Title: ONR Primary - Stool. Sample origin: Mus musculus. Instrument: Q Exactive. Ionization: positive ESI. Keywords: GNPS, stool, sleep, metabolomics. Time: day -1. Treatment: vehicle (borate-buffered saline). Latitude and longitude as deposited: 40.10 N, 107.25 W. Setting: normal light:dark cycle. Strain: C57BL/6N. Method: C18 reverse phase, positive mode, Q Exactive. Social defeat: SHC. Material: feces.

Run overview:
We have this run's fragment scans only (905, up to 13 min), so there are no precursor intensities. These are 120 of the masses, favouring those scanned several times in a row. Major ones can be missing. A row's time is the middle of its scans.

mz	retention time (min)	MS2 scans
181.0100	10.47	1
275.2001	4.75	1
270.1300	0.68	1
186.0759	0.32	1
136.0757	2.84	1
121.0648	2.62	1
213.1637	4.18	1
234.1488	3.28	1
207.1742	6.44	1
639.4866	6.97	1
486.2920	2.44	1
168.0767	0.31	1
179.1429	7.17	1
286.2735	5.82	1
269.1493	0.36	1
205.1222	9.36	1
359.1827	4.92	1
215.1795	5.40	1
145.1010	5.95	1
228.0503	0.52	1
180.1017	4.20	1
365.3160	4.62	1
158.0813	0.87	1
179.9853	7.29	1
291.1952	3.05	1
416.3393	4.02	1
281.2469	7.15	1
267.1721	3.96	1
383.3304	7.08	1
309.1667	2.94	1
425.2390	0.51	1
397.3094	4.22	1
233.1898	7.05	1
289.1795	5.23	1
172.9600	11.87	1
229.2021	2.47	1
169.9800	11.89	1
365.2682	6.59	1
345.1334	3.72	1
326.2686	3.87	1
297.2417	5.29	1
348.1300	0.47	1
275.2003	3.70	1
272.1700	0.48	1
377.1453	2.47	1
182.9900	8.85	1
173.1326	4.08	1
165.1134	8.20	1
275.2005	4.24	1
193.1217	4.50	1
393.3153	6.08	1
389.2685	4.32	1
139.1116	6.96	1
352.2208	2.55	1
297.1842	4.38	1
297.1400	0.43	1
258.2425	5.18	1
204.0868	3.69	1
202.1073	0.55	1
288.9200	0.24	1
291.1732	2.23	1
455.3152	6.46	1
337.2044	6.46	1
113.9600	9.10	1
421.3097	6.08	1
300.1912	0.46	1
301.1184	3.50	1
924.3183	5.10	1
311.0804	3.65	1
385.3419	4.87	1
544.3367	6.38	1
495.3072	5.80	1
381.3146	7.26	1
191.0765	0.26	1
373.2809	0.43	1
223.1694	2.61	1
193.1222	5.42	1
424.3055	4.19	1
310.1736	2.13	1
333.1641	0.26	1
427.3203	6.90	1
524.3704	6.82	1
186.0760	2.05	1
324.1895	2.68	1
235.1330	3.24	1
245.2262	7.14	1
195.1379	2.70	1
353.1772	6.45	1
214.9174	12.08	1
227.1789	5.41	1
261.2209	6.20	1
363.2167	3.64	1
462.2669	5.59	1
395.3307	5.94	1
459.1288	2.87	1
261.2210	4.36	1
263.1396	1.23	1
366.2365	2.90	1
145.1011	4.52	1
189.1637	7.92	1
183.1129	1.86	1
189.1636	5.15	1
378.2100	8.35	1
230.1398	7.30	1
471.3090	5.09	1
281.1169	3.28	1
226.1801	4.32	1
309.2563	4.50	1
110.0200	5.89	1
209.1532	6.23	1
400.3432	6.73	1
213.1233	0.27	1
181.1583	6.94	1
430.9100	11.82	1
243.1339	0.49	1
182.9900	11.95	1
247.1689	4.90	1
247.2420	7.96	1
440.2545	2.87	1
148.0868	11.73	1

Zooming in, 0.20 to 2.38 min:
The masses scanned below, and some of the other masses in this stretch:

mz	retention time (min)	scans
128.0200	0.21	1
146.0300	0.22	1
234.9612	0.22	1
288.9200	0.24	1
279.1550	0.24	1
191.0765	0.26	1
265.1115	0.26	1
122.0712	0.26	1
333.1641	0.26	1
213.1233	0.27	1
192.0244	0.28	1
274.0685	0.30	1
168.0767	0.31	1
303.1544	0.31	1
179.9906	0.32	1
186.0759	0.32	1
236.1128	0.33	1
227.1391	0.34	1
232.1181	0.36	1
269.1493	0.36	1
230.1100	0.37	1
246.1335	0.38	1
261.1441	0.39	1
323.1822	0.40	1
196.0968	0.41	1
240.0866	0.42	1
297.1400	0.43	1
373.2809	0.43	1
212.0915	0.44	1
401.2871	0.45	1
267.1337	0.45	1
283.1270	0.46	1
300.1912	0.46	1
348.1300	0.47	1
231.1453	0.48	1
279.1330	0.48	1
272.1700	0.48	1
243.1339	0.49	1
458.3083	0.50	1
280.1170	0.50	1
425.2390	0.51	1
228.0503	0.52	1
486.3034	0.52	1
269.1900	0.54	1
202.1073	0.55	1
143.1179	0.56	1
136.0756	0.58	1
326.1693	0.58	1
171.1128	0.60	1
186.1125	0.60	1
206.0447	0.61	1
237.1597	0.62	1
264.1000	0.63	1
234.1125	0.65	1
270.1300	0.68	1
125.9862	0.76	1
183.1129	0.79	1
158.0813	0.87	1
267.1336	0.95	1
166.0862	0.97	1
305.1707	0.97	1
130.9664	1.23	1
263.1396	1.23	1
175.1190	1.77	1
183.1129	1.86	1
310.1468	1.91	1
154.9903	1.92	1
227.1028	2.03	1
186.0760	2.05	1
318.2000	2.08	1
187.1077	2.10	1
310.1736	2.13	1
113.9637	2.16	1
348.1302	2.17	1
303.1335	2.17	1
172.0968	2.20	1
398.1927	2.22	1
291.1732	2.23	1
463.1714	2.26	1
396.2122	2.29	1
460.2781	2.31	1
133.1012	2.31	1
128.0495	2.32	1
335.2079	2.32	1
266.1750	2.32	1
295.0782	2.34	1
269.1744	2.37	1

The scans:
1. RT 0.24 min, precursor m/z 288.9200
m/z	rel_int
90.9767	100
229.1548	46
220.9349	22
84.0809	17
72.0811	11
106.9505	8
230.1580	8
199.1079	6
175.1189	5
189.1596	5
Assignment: Likely inorganic or metal-containing ion. A better scan would help confirm this. (p = 0.76)

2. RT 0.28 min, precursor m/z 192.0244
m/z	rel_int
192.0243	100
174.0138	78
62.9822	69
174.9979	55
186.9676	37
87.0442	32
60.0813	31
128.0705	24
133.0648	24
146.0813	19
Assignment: Mass differences fit NH3 to 174.9979, H2O to 174.0138, C5H7NO3 to 62.9822. Formula: undetermined. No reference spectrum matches.

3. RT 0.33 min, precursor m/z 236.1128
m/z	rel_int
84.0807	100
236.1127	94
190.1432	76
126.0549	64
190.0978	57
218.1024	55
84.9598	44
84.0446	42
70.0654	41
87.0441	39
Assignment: Ion formula C9H18NO6+; adduct and structure open. Another ion of the same compound would help confirm this. (p = 0.95).
Assigned peaks:
- m/z 236.1127 C9H18NO6+ (precursor)
- m/z 218.1024 C9H16NO5+ (loss of H2O)
- m/z 126.0549 C6H8NO2+
- m/z 87.0441 C4H7O2+
- m/z 84.0807 C5H10N+
- m/z 84.0446 C4H6NO+
- m/z 70.0654 C4H8N+

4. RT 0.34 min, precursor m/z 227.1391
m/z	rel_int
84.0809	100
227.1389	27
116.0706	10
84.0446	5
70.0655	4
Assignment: C11H19N2O3+; most likely C11H18N2O3 as [M+H]+. No structure assigned. (p = 0.98). Class: Carboxylic acids and derivatives.
Possible structures for C11H18N2O3 [M+H]+ (probability):
- 1-(piperidine-2-carbonyl)pyrrolidine-2-carboxylic acid, O=C(O)C1CCCN1C(=O)C1CCCCN1: 45%
- CC1CCNC1C(=O)N1CCCC1C(=O)O: 4%
- other: 51%
Assigned peaks:
- m/z 227.1389 C11H19N2O3+ (precursor)
- m/z 116.0706 C5H10NO2+
- m/z 84.0809 C5H10N+
- m/z 84.0446 C4H6NO+
- m/z 70.0655 C4H8N+

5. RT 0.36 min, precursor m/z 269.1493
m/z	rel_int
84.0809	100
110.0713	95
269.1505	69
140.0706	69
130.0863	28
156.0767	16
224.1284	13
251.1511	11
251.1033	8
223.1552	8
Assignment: Ion formula C13H21N2O4+; adduct and structure open. Another ion of the same compound would help confirm this. (p = 0.98).
Assigned peaks:
- m/z 269.1505 C13H21N2O4+ (precursor)
- m/z 224.1284 C12H18NO3+ (loss of CH3NO)
- m/z 140.0706 C7H10NO2+
- m/z 130.0863 C6H12NO2+
- m/z 84.0809 C5H10N+

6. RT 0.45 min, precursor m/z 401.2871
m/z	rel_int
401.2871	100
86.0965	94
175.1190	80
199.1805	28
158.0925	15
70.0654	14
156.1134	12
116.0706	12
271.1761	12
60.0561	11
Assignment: [M+H]+ of C18H36N6O4: isoleucylleucylarginine, CCC(C)C(N)C(=O)NC(CC(C)C)C(=O)NC(CCCN=C(N)N)C(=O)O, or an isomer much like it. (p = 0.98). Class: Polypeptides.
Assigned peaks:
- m/z 401.2871 C18H37N6O4+ (precursor)
- m/z 271.1761 C12H23N4O3+
- m/z 199.1805 C11H23N2O+
- m/z 175.1190 C6H15N4O2+
- m/z 158.0925 C6H12N3O2+
- m/z 156.1134 C7H14N3O+
- m/z 116.0706 C5H10NO2+
- m/z 86.0965 C5H12N+
- m/z 70.0654 C4H8N+

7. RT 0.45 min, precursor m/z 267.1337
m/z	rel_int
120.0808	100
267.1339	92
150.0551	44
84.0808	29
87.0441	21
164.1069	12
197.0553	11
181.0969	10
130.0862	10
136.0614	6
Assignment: C13H19N2O4+; most likely C13H18N2O4 as [M+H]+. No structure assigned. (p = 0.80). Class: Carboxylic acids and derivatives.
Assigned peaks:
- m/z 267.1339 C13H19N2O4+ (precursor)
- m/z 197.0553 C8H9N2O4+ (loss of C5H10)
- m/z 181.0969 C9H13N2O2+ (loss of C4H6O2)
- m/z 164.1069 C10H14NO+
- m/z 150.0551 C8H8NO2+
- m/z 136.0614 C4H10NO4+
- m/z 130.0862 C6H12NO2+
- m/z 120.0808 C8H10N+
- m/z 87.0441 C4H7O2+
- m/z 84.0808 C5H10N+

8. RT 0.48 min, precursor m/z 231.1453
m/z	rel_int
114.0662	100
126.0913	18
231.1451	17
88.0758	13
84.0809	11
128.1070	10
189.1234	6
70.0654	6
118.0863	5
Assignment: C9H19N4O3+; most likely C9H18N4O3 as [M+H]+. No structure assigned. (p = 0.97).
Assigned peaks:
- m/z 231.1451 C9H19N4O3+ (precursor)
- m/z 189.1234 C8H17N2O3+ (loss of CH2N2)
- m/z 128.1070 C7H14NO+
- m/z 126.0913 C7H12NO+
- m/z 118.0863 C5H12NO2+
- m/z 114.0662 C4H8N3O+
- m/z 88.0758 C4H10NO+
- m/z 84.0809 C5H10N+
- m/z 70.0654 C4H8N+

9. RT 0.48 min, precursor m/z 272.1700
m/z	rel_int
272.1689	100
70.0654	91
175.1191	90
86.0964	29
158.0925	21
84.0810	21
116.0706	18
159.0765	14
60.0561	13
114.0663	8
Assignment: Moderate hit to Prolylarginine, N=C(N)NCCCC(NC(=O)C1CCCN1)C(=O)O; C11H21N5O3 as [M+H]+. The formula is firmer than the structure. Class: Organic acids and derivatives > Carboxylic acids and derivatives.
Assigned peaks:
- m/z 272.1689 C11H22N5O3+ (precursor)
- m/z 175.1191 C6H15N4O2+ (loss of C5H7NO)
- m/z 158.0925 C6H12N3O2+
- m/z 116.0706 C5H10NO2+
- m/z 114.0663 C4H8N3O+
- m/z 84.0810 C5H10N+
- m/z 70.0654 C4H8N+

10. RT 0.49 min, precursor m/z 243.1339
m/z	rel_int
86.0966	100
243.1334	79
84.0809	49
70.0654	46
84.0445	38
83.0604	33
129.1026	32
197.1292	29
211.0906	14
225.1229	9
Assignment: Ion formula C11H19N2O4+; adduct and structure open. (p = 1.00).
Assigned peaks:
- m/z 243.1334 C11H19N2O4+ (precursor)
- m/z 225.1229 C11H17N2O3+ (loss of H2O)
- m/z 197.1292 C10H17N2O2+ (loss of CH2O2)
- m/z 129.1026 C6H13N2O+
- m/z 86.0966 C5H12N+
- m/z 84.0809 C5H10N+
- m/z 84.0445 C4H6NO+
- m/z 83.0604 C4H7N2+
- m/z 70.0654 C4H8N+

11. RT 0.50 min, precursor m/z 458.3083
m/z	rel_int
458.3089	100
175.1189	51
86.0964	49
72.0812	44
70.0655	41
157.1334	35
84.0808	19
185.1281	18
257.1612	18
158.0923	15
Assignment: C20H40N7O5+; most likely C20H39N7O5 as [M+H]+. No structure assigned. (p = 0.92). Class: Polypeptides.
Assigned peaks:
- m/z 458.3089 C20H40N7O5+ (precursor)
- m/z 257.1612 C11H21N4O3+
- m/z 185.1281 C9H17N2O2+
- m/z 175.1189 C6H15N4O2+
- m/z 158.0923 C6H12N3O2+
- m/z 157.1334 C8H17N2O+
- m/z 86.0964 C5H12N+
- m/z 84.0808 C5H10N+
- m/z 72.0812 C4H10N+
- m/z 70.0655 C4H8N+

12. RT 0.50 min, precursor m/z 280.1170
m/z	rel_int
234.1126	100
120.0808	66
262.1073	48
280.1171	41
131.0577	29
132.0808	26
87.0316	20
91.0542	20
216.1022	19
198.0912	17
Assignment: Ion formula C14H18NO5+; adduct and structure open. (p = 0.99).
Possible structures for C14H19NO6 [M+H-H2O]+ (probability):
- O=C(O)C(Cc1ccccc1)NCC(=O)C(O)C(O)CO: 27%
- O=C(O)C(Cc1ccccc1)NCC1(O)OCC(O)C1O: 11%
- other: 62%
Assigned peaks:
- m/z 280.1171 C14H18NO5+ (precursor)
- m/z 262.1073 C14H16NO4+ (loss of H2O)
- m/z 234.1126 C13H16NO3+ (loss of CH2O2)
- m/z 216.1022 C13H14NO2+ (loss of CH2O2 + H2O)
- m/z 198.0912 C13H12NO+
- m/z 132.0808 C9H10N+
- m/z 120.0808 C8H10N+
- m/z 91.0542 C7H7+

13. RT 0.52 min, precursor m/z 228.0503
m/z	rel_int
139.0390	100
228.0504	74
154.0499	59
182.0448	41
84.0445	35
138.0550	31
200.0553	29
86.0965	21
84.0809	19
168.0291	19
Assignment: Ion formula C9H10NO6+; adduct and structure open. (p = 0.99).
Assigned peaks:
- m/z 228.0504 C9H10NO6+ (precursor)
- m/z 200.0553 C8H10NO5+ (loss of CO)
- m/z 182.0448 C8H8NO4+ (loss of CH2O2)
- m/z 168.0291 C7H6NO4+ (loss of C2H4O2)
- m/z 154.0499 C7H8NO3+ (loss of C2H2O3)
- m/z 139.0390 C7H7O3+ (loss of C2H3NO3)
- m/z 138.0550 C7H8NO2+ (loss of C2H2O4)
- m/z 84.0445 C4H6NO+

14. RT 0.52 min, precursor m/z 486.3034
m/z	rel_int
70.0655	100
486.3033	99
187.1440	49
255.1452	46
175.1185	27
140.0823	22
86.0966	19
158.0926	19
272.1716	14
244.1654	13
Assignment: C21H40N7O6+; most likely C21H39N7O6 as [M+H]+. No structure assigned. (p = 0.99). Class: Polypeptides.
Assigned peaks:
- m/z 486.3033 C21H40N7O6+ (precursor)
- m/z 272.1716 C11H22N5O3+
- m/z 255.1452 C11H19N4O3+
- m/z 244.1654 C11H22N3O3+
- m/z 187.1440 C9H19N2O2+
- m/z 175.1185 C6H15N4O2+
- m/z 158.0926 C6H12N3O2+
- m/z 140.0823 C6H10N3O+
- m/z 86.0966 C5H12N+
- m/z 70.0655 C4H8N+

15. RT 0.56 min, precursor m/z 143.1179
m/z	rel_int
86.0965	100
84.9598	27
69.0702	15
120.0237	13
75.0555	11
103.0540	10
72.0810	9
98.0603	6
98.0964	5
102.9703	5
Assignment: C7H15N2O+; most likely C7H14N2O as [M+H]+. No structure assigned. (p = 0.90). Class: Carboxylic acids and derivatives.
Assigned peaks:
- m/z 98.0964 C6H12N+ (loss of CH3NO)
- m/z 98.0603 C5H8NO+ (loss of C2H7N)
- m/z 86.0965 C5H12N+ (loss of C2H3NO)
- m/z 75.0555 C2H7N2O+ (loss of C5H8)
- m/z 72.0810 C4H10N+ (loss of C3H5NO)
- m/z 69.0702 C5H9+ (loss of C2H6N2O)

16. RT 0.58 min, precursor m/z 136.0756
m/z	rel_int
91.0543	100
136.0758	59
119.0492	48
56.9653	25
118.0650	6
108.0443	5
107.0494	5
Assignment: Ion formula C8H10NO+; adduct and structure open. (p = 1.00).
Assigned peaks:
- m/z 136.0758 C8H10NO+ (precursor)
- m/z 119.0492 C8H7O+ (loss of NH3)
- m/z 118.0650 C8H8N+ (loss of H2O)
- m/z 108.0443 C6H6NO+ (loss of C2H4)
- m/z 107.0494 C7H7O+ (loss of CH3N)
- m/z 91.0543 C7H7+ (loss of CH3NO)

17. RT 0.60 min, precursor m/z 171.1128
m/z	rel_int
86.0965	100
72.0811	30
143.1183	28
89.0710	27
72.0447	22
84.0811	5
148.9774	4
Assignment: Ion formula C8H15N2O2+; adduct and structure open. (p = 1.00).
Assigned peaks:
- m/z 143.1183 C7H15N2O+ (loss of CO)
- m/z 89.0710 C3H9N2O+ (loss of C5H6O)
- m/z 86.0965 C5H12N+ (loss of C3H3NO2)
- m/z 84.0811 C5H10N+ (loss of C3H5NO2)
- m/z 72.0811 C4H10N+ (loss of C4H5NO2)
- m/z 72.0447 C3H6NO+ (loss of C5H9NO)

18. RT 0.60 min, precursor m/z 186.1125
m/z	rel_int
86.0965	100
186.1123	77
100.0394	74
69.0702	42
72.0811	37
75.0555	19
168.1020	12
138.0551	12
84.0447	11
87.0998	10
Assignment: Ion formula C9H16NO3+; adduct and structure open. (p = 1.00).
Assigned peaks:
- m/z 186.1123 C9H16NO3+ (precursor)
- m/z 168.1020 C9H14NO2+ (loss of H2O)
- m/z 138.0551 C7H8NO2+
- m/z 100.0394 C4H6NO2+ (loss of C5H10O)
- m/z 86.0965 C5H12N+
- m/z 84.0447 C4H6NO+
- m/z 72.0811 C4H10N+
- m/z 69.0702 C5H9+

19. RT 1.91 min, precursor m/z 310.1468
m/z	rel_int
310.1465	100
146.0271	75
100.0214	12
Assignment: Ion formula probably C16H24NO3S+. A better scan would help confirm this. (p = 0.77).
Possible structures for C16H23NO3S [M+H]+ (probability):
- CCC(C)(C)c1ccc(OCC2NC(C(=O)O)CS2)cc1: 16%
- Cc1ccc(C(C)(C)C)c(OCC2NC(C(=O)O)CS2)c1: 5%
- other: 79%
Assigned peaks:
- m/z 310.1465 C16H24NO3S+ (precursor)
- m/z 146.0271 C5H8NO2S+
- m/z 100.0214 C4H6NS+

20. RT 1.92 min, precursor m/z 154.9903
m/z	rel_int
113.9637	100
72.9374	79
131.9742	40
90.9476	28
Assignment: Likely inorganic or metal-containing ion. (p = 0.80)

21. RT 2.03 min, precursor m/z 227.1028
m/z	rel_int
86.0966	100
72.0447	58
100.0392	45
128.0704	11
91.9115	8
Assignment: Ion formula probably C10H15N2O4+. Another ion of the same compound would help confirm this. (p = 0.84).
Assigned peaks:
- m/z 128.0704 C6H10NO2+ (loss of C4H5NO2)
- m/z 100.0392 C4H6NO2+
- m/z 86.0966 C5H12N+
- m/z 72.0447 C3H6NO+

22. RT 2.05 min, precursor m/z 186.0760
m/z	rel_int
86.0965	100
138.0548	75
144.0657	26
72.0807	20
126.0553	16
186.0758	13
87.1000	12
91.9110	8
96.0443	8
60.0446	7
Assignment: Tentatively N-acetylglucosamine, CC(=O)NC1C(O)OC(CO)C(O)C1O or a related isomer (C8H15NO6, [M+H-2H2O]+). (p = 0.56).
Possible structures (probability):
- N-acetylglucosamine, CC(=O)NC1C(O)OC(CO)C(O)C1O as [M+H-2H2O]+: 28%
- CC(=O)NC1C2OCC(O2)C(O)C1O as [M+H-H2O]+: 6%
- N-Acetyl-D-Mannosamine, CC(=O)NC(C=O)C(O)C(O)C(O)CO as [M+H-2H2O]+: 4%
- CC(=O)NC1=CC(O)C(CO)OC1O as [M+H-H2O]+: 4%
- other: 58%
Assigned peaks:
- m/z 186.0758 C8H12NO4+ (precursor)
- m/z 144.0657 C6H10NO3+ (loss of C2H2O)
- m/z 138.0548 C7H8NO2+ (loss of CH4O2)
- m/z 126.0553 C6H8NO2+ (loss of C2H4O2)
- m/z 96.0443 C5H6NO+ (loss of C3H6O3)
- m/z 86.0965 C5H12N+ (loss of C3O4)
- m/z 72.0807 C4H10N+
- m/z 60.0446 C2H6NO+

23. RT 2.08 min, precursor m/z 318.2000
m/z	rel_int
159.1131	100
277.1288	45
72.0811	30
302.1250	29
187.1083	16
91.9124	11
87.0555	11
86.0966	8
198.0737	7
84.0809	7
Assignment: C14H28N3O5+; most likely C14H27N3O5 as [M+H]+. No structure assigned. (p = 0.94). Class: Carboxylic acids and derivatives.
Possible structures for C14H27N3O5 [M+H]+ (probability):
- Ser-Val-Leu, CC(C)CC(NC(=O)C(NC(=O)C(N)CO)C(C)C)C(=O)O: 6%
- Ser-Val-Ile, CCC(C)C(NC(=O)C(NC(=O)C(N)CO)C(C)C)C(=O)O: 6%
- other: 88%
Assigned peaks:
- m/z 187.1083 C8H15N2O3+
- m/z 159.1131 C7H15N2O2+
- m/z 87.0555 C3H7N2O+
- m/z 86.0966 C5H12N+
- m/z 84.0809 C5H10N+
- m/z 72.0811 C4H10N+

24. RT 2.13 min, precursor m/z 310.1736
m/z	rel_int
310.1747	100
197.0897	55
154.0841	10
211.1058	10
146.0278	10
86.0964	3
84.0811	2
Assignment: C13H25N3NaO4+; most likely C13H25N3O4 as [M+Na]+. No structure assigned. (p = 0.80).
Assigned peaks:
- m/z 310.1747 C13H25N3NaO4+ (precursor)
- m/z 211.1058 C8H16N2NaO3+ (loss of C5H9NO)
- m/z 197.0897 C7H14N2NaO3+
- m/z 154.0841 C6H13NNaO2+
- m/z 86.0964 C5H12N+
- m/z 84.0811 C5H10N+

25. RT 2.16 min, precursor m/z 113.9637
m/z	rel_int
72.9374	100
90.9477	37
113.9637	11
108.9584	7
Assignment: Probably not a sample metabolite as such: iron adduct ion, FeC2H4NO+. (p = 0.97)

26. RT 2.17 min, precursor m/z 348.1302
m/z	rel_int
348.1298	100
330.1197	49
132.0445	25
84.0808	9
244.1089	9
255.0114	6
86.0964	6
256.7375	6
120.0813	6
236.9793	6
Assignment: Mass differences fit H2O to 330.1197. By mass alone: 120.0813 C8H10N+, 86.0964 C5H12N+, 84.0808 C5H10N+. Commonly read as 84.0808 (lysine or pipecolate immonium), though other structures fit. Formula: undetermined. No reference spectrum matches.

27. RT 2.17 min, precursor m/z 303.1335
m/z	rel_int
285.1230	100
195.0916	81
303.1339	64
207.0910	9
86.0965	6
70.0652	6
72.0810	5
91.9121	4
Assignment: [M+H]+ of C16H18N2O4; best candidate, uncertain: Aspergillspin B, OCC(O)C(O)CC(O)c1nccc2c1[nH]c1ccccc12. (p = 0.53).
Possible structures for C16H18N2O4 [M+H]+ (probability):
- Aspergillspin B, OCC(O)C(O)CC(O)c1nccc2c1[nH]c1ccccc12: 53%
- other: 47%
Assigned peaks:
- m/z 303.1339 C16H19N2O4+ (precursor)
- m/z 285.1230 C16H17N2O3+ (loss of H2O)
- m/z 207.0910 C14H11N2+
- m/z 195.0916 C13H11N2+
- m/z 86.0965 C5H12N+
- m/z 72.0810 C4H10N+
- m/z 70.0652 C4H8N+

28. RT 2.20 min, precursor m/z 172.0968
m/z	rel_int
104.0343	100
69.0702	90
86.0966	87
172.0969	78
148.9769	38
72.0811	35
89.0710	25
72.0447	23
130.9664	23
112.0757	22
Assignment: C8H14NO3+; most likely C8H13NO3 as [M+H]+. No structure assigned. (p = 0.71).
Assigned peaks:
- m/z 172.0969 C8H14NO3+ (precursor)
- m/z 112.0757 C6H10NO+ (loss of C2H4O2)
- m/z 104.0343 C3H6NO3+ (loss of C5H8)
- m/z 86.0966 C5H12N+ (loss of C3H2O3)
- m/z 72.0811 C4H10N+
- m/z 72.0447 C3H6NO+
- m/z 69.0702 C5H9+

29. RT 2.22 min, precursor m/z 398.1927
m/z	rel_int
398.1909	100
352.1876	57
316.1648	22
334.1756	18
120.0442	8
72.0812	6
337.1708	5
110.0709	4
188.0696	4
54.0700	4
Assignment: Mass differences fit CH2O2 to 352.1876. By mass alone: 110.0709 C5H8N3+, 72.0812 C4H10N+. Formula candidates: C19H32N3O2S2+, score 0.35; C18H28N3O7+, score 0.26; C21H29NNaO5+, score 0.12. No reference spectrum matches.

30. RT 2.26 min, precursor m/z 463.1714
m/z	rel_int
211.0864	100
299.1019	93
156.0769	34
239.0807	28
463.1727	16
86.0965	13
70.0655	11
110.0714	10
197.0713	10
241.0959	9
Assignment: By mass alone: 156.0769 C6H10N3O2+, 110.0714 C5H8N3+, 86.0965 C5H12N+, 70.0655 C4H8N+. Formula: undetermined. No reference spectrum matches.

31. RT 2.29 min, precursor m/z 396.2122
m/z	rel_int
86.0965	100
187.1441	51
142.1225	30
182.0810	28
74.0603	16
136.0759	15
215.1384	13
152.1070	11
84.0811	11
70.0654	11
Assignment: C19H30N3O6+; most likely C19H29N3O6 as [M+H]+. No structure assigned. (p = 0.95). Class: Polypeptides.
Possible structures for C19H29N3O6 [M+H]+ (probability):
- Thr-Leu-Tyr, CC(C)CC(NC(=O)C(N)C(C)O)C(=O)NC(Cc1ccc(O)cc1)C(=O)O: 27%
- Thr-Ile-Tyr, CCC(C)C(NC(=O)C(N)C(C)O)C(=O)NC(Cc1ccc(O)cc1)C(=O)O: 11%
- other: 62%
Assigned peaks:
- m/z 215.1384 C10H19N2O3+
- m/z 187.1441 C9H19N2O2+
- m/z 182.0810 C9H12NO3+
- m/z 152.1070 C9H14NO+
- m/z 142.1225 C8H16NO+
- m/z 136.0759 C8H10NO+
- m/z 86.0965 C5H12N+
- m/z 84.0811 C5H10N+
- m/z 74.0603 C3H8NO+
- m/z 70.0654 C4H8N+

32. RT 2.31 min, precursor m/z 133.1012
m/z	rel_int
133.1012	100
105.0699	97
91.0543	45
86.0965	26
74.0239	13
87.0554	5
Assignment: Mass differences fit C2H4 to 105.0699, C3H6 to 91.0543. By mass alone: 105.0699 C8H9+, 91.0543 C7H7+. Commonly read as 91.0543 (benzyl or tropylium), though other structures fit. Formula: undetermined. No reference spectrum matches.

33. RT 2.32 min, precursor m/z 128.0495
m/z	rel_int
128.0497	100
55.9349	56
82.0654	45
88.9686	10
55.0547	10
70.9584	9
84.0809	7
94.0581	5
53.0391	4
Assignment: Ion formula C9H6N+; adduct and structure open. Another ion of the same compound would help confirm this.

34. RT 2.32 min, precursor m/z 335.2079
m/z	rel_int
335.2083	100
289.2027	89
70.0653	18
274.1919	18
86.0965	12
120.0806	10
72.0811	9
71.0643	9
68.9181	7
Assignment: Mass differences fit CH2O2 to 289.2027. Formula candidates: C17H27N4O3+, score 0.76. If right, neutral C17H26N4O3, [M+H]+. Assuming C17H27N4O3+: peaks explained: 289.2027 C16H25N4O+, 274.1919 C16H24N3O+, 120.0806 C8H10N+, 86.0965 C5H12N+, 72.0811 C4H10N+, 70.0653 C4H8N+. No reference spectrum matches.

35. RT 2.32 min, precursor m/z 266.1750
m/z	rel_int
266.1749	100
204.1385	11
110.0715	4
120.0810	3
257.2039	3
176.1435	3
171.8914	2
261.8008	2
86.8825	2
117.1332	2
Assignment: C15H24NO3+; most likely C15H23NO3 as [M+H]+. No structure assigned. (p = 0.80).
Possible structures for C15H23NO3 [M+H]+ (probability):
- CCCCC12CCC3CC4(OCCO4)C1CC(=O)N32: 9%
- COCOCC1CCCC23CCCC2C=CC(=O)N13: 4%
- other: 87%
Assigned peaks:
- m/z 266.1749 C15H24NO3+ (precursor)
- m/z 204.1385 C13H18NO+ (loss of C2H6O2)
- m/z 176.1435 C12H18N+ (loss of C3H6O3)
- m/z 120.0810 C8H10N+

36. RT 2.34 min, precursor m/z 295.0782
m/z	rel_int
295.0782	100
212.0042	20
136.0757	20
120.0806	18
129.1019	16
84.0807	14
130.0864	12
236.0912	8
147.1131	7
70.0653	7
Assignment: By mass alone: 136.0757 C8H10NO+, 120.0806 C8H10N+, 84.0807 C5H10N+, 70.0653 C4H8N+. Commonly read as 136.0757 (tyrosine immonium), 120.0806 (phenylalanine immonium), 84.0807 (lysine or pipecolate immonium), though other structures fit. Formula candidates: C10H19N2O4S2+, score 0.20. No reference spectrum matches.

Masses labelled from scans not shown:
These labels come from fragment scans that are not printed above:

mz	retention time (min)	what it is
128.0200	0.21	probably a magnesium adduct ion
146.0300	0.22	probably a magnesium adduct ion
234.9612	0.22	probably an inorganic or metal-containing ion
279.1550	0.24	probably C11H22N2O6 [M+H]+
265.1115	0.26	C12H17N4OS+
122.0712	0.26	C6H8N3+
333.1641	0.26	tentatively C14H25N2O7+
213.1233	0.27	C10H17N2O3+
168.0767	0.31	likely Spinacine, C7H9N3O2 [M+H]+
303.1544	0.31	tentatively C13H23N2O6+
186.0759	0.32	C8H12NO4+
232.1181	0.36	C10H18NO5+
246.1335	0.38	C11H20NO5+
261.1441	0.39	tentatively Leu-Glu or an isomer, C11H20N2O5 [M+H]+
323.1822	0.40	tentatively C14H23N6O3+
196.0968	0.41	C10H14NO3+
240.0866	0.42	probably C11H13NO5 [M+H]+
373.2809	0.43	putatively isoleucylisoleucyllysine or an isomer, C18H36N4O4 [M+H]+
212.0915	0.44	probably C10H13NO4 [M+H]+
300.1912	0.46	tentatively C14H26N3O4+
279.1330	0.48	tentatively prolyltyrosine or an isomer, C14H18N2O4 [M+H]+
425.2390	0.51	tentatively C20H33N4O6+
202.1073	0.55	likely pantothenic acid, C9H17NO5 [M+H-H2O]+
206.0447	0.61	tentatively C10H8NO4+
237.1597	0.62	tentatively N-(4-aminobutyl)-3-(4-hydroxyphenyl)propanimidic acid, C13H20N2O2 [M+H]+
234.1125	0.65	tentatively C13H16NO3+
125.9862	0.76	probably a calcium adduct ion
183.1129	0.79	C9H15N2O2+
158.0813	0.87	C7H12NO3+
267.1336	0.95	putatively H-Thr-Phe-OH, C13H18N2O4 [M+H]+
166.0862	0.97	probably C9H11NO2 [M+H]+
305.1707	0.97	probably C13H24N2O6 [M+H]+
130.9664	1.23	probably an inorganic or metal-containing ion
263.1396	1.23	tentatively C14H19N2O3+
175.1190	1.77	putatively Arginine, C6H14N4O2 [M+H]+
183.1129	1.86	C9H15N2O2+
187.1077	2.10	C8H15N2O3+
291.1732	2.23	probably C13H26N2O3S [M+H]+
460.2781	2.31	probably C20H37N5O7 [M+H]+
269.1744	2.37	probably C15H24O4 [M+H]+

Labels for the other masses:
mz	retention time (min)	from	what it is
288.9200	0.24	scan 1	probably an inorganic or metal-containing ion
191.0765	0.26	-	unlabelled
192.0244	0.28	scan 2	unlabelled
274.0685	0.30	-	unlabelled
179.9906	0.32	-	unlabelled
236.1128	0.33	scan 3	probably C9H18NO6+
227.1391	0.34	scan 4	probably C11H18N2O3 [M+H]+
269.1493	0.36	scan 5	probably C13H21N2O4+
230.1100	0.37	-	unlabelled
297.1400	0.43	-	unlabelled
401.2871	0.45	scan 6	isoleucylleucylarginine or an isomer, C18H36N6O4 [M+H]+
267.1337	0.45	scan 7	probably C13H18N2O4 [M+H]+
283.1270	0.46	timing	probably [M+Na]+ of the molecule that gives 261.1441 (tentatively Leu-Glu or an isomer)
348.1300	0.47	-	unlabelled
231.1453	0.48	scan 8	probably C9H18N4O3 [M+H]+
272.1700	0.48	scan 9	tentatively Prolylarginine or an isomer, C11H21N5O3 [M+H]+
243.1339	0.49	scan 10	C11H19N2O4+
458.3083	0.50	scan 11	probably C20H39N7O5 [M+H]+
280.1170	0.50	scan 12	C14H18NO5+
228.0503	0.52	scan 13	C9H10NO6+
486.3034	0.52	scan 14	probably C21H39N7O6 [M+H]+
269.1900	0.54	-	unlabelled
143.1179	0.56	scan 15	probably C7H14N2O [M+H]+
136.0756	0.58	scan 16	C8H10NO+
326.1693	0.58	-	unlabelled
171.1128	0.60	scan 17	C8H15N2O2+
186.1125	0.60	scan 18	C9H16NO3+
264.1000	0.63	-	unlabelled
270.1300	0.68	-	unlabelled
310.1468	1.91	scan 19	tentatively C16H24NO3S+
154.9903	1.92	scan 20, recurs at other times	probably an inorganic or metal-containing ion (perhaps background, or a peak's tail)
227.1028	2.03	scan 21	tentatively C10H15N2O4+
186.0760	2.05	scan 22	tentatively N-acetylglucosamine or an isomer, C8H15NO6 [M+H-2H2O]+
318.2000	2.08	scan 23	probably C14H27N3O5 [M+H]+
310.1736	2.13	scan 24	probably C13H25N3O4 [M+Na]+
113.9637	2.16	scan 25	probably an iron adduct ion
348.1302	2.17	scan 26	unlabelled
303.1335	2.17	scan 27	tentatively Aspergillspin B, C16H18N2O4 [M+H]+
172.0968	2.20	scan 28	probably C8H13NO3 [M+H]+
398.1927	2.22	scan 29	unlabelled
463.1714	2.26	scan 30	unlabelled
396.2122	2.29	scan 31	probably C19H29N3O6 [M+H]+
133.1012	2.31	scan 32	unlabelled
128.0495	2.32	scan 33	probably C9H6N+
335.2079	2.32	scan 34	unlabelled
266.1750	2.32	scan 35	probably C15H23NO3 [M+H]+
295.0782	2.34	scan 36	unlabelled

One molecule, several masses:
- At 0.39 min, 2 masses probably come from one molecule, tentatively Leu-Glu or an isomer (C11H20N2O5): 261.1441 [M+H]+ and 283.1270 [M+Na]+.